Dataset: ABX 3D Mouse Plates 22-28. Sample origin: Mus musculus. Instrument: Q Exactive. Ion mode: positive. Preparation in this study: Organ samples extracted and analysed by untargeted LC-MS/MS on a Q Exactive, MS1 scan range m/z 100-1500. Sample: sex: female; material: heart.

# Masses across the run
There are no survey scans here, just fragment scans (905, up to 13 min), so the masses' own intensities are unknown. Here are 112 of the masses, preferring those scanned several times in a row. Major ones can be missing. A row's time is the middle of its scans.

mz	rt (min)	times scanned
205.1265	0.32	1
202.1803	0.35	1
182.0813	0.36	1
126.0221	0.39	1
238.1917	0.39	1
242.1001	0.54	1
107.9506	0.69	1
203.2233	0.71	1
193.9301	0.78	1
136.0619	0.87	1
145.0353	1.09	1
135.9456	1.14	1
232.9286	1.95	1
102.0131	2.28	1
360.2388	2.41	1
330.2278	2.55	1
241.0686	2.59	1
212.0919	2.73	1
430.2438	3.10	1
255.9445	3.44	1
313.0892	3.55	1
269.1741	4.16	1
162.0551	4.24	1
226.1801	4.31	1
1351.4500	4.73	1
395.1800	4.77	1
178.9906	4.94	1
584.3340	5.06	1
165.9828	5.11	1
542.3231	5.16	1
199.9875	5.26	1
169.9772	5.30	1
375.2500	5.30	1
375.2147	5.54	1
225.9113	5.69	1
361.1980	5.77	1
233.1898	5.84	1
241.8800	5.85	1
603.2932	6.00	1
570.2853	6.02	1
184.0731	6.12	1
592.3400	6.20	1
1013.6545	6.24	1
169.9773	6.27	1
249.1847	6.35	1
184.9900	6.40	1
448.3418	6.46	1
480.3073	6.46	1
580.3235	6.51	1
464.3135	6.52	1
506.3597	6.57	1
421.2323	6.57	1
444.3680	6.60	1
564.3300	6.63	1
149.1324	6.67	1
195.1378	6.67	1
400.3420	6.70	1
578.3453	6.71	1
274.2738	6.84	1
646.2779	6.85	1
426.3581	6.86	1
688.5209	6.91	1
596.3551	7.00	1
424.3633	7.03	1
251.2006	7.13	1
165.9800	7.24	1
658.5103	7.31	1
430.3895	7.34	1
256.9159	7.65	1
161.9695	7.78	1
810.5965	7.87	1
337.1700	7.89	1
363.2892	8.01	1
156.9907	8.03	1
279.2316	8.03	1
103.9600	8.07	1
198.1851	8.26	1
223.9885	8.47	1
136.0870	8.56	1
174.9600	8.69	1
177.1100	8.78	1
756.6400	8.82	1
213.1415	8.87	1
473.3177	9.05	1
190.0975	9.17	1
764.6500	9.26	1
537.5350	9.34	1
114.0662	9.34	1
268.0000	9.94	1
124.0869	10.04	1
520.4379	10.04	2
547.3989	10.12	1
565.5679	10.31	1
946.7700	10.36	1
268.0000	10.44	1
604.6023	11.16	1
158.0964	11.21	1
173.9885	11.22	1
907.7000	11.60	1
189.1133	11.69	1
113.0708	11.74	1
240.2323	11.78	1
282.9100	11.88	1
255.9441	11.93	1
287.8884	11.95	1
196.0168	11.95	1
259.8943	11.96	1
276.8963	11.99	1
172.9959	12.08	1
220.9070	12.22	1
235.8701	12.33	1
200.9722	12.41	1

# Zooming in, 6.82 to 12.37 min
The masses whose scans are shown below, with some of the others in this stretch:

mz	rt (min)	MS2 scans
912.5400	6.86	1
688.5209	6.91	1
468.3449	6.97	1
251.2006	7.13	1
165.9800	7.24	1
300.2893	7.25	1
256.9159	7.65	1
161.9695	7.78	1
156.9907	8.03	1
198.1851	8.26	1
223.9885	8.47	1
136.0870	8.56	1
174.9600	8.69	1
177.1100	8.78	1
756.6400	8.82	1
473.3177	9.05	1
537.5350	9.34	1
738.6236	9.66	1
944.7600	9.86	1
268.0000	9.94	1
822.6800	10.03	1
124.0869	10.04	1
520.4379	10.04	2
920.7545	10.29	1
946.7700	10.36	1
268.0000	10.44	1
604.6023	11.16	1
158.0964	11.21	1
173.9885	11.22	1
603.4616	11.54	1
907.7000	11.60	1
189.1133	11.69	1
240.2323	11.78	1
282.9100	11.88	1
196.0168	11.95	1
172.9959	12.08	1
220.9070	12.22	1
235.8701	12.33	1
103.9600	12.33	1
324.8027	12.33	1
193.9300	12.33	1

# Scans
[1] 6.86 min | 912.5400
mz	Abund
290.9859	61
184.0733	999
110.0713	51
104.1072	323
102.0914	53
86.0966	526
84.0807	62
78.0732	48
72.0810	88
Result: Low-mass fragments fit 110.0713 C5H8N3+, 104.1072 C5H14NO+, 102.0914 C5H12NO+, 86.0966 C5H12N+, 84.0807 C5H10N+, 72.0810 C4H10N+. Commonly read as 104.1072 (choline), though other structures fit.

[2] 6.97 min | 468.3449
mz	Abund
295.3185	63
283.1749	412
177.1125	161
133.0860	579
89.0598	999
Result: Composition C23H51NO6P+; not identified further. (p = 1.00)

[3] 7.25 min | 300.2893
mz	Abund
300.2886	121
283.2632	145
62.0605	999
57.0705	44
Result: N-acylethanolamine; NAE 16:0; C18H37NO2; [M+H]+. The spectrum gives chain length, not branching or attachment site.
Peaks:
  57.0705 = C4H9+
  62.0605 = C2H8NO+
  283.2632 = C18H35O2+ (loss of NH3)
  300.2886 = C18H38NO2+ (precursor)

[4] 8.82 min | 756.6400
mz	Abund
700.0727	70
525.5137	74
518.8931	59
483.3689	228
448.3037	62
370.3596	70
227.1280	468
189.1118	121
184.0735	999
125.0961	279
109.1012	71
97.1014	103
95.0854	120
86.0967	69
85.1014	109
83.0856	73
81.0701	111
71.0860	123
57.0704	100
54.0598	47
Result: Low-mass fragments fit 125.0961 C8H13O+, 109.1012 C8H13+, 97.1014 C7H13+, 95.0854 C7H11+, 86.0967 C5H12N+, 85.1014 C6H13+, 83.0856 C6H11+, 81.0701 C6H9+, 71.0860 C5H11+, 57.0704 C4H9+.

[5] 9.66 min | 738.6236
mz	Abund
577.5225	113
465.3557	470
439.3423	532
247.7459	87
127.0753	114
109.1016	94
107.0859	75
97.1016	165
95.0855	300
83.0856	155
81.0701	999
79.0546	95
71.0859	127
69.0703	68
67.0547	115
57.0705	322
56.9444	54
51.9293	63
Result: Tentative composition C44H84NO7+.
Peaks:
  57.0705 = C4H9+
  67.0547 = C5H7+
  69.0703 = C5H9+
  71.0859 = C5H11+
  79.0546 = C6H7+
  81.0701 = C6H9+
  83.0856 = C6H11+
  95.0855 = C7H11+
  97.1016 = C7H13+
  107.0859 = C8H11+
  109.1016 = C8H13+
  127.0753 = C7H11O2+
  439.3423 = C26H47O5+

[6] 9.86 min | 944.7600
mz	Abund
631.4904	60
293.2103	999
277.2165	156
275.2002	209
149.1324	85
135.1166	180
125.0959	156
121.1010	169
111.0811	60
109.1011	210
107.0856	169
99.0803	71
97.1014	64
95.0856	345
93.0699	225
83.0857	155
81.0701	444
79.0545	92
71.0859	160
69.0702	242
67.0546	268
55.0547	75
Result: Low-mass fragments fit 149.1324 C11H17+, 135.1166 C10H15+, 125.0959 C8H13O+, 121.1010 C9H13+, 111.0811 C7H11O+, 109.1011 C8H13+, 107.0856 C8H11+, 99.0803 C6H11O+, 97.1014 C7H13+, 95.0856 C7H11+, 93.0699 C7H9+, 83.0857 C6H11+, 81.0701 C6H9+, 79.0545 C6H7+, 71.0859 C5H11+, 69.0702 C5H9+, 67.0546 C5H7+, 55.0547 C4H7+.

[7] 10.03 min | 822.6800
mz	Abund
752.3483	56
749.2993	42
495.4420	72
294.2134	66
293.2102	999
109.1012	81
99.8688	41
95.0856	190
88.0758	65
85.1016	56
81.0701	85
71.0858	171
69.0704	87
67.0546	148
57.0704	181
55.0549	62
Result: Tentative composition C49H92NO8+.

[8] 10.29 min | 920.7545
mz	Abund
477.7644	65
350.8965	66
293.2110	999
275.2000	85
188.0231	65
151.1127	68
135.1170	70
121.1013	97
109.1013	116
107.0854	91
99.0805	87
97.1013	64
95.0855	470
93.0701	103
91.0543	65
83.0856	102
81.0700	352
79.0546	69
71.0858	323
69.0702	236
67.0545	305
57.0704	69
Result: Low-mass fragments fit 135.1170 C10H15+, 121.1013 C9H13+, 109.1013 C8H13+, 107.0854 C8H11+, 99.0805 C6H11O+, 97.1013 C7H13+, 95.0855 C7H11+, 93.0701 C7H9+, 91.0543 C7H7+, 83.0856 C6H11+, 81.0700 C6H9+, 79.0546 C6H7+, 71.0858 C5H11+, 69.0702 C5H9+, 67.0545 C5H7+, 57.0704 C4H9+.

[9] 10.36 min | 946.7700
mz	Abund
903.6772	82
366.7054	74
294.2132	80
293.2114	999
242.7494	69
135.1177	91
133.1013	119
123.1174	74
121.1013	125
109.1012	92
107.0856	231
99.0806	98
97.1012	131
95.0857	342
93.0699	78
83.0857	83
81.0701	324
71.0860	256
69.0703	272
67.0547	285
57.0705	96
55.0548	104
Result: Low-mass fragments fit 133.1013 C10H13+, 123.1174 C9H15+, 121.1013 C9H13+, 109.1012 C8H13+, 107.0856 C8H11+, 99.0806 C6H11O+, 97.1012 C7H13+, 95.0857 C7H11+, 93.0699 C7H9+, 83.0857 C6H11+, 81.0701 C6H9+, 71.0860 C5H11+, 69.0703 C5H9+, 67.0547 C5H7+, 57.0705 C4H9+, 55.0548 C4H7+.

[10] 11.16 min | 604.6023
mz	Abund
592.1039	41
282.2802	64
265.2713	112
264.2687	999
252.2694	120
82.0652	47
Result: Lipid: Cer 18:1;O2/22:0 (C40H79NO3, [M+H-H2O]+).
Peaks:
  82.0652 = C5H8N+
  252.2694 = C17H34N+
  264.2687 = C18H34N+
  282.2802 = C18H36NO+

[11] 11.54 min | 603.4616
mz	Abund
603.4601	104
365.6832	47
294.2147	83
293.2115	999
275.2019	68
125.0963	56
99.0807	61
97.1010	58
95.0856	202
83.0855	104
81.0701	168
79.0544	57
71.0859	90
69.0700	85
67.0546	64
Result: Ion C37H63O6+; neutral C37H62O6, RDBE 7; structure open.
Peaks:
  67.0546 = C5H7+
  69.0700 = C5H9+
  71.0859 = C5H11+
  79.0544 = C6H7+
  81.0701 = C6H9+
  83.0855 = C6H11+
  95.0856 = C7H11+
  97.1010 = C7H13+
  99.0807 = C6H11O+
  125.0963 = C8H13O+
  293.2115 = C18H29O3+
  603.4601 = C37H63O6+ (precursor)

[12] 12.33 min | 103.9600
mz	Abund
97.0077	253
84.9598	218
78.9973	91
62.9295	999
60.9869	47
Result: Likely inorganic or metal-containing ion. (p = 0.80)

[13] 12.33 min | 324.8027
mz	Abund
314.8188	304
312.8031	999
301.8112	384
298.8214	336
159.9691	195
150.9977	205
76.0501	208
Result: Likely inorganic or metal-containing ion. (p = 0.80)

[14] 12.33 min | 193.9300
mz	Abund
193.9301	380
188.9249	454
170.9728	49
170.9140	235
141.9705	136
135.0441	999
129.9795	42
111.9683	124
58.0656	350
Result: Likely inorganic or metal-containing ion. A better scan would help confirm this. (p = 0.78)

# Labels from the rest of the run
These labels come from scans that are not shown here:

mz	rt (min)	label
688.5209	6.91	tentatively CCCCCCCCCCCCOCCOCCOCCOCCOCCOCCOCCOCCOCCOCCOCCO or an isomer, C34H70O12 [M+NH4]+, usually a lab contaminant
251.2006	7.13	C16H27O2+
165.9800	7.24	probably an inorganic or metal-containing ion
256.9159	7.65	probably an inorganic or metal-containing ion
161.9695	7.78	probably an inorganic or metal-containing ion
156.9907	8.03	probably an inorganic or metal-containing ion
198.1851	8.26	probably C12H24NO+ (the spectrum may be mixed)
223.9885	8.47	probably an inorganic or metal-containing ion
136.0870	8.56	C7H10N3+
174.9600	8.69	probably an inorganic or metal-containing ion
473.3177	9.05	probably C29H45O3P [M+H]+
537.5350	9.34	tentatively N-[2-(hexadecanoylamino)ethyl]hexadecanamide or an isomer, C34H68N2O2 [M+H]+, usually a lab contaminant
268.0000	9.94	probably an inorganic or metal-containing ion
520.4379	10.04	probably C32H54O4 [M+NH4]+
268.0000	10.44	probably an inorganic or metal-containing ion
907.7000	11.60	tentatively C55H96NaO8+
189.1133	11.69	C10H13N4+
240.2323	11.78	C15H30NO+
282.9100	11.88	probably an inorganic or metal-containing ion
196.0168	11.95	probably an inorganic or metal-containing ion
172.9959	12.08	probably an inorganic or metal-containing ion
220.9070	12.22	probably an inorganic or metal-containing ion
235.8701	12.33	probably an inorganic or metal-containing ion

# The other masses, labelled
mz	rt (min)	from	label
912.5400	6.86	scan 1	unknown
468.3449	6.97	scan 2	C23H51NO6P+
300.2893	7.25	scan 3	NAE 16:0, C18H37NO2 [M+H]+
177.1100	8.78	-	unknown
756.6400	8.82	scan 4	unknown
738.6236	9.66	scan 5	tentatively C44H84NO7+
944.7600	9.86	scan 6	unknown
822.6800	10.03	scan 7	tentatively C49H92NO8+
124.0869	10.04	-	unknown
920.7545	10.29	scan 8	unknown
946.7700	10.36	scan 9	unknown
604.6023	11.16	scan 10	Cer 18:1;O2/22:0, C40H79NO3 [M+H-H2O]+
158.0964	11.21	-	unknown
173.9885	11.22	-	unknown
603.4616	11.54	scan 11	C37H63O6+
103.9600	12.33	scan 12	probably an inorganic or metal-containing ion
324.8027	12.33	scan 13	probably an inorganic or metal-containing ion
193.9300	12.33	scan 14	probably an inorganic or metal-containing ion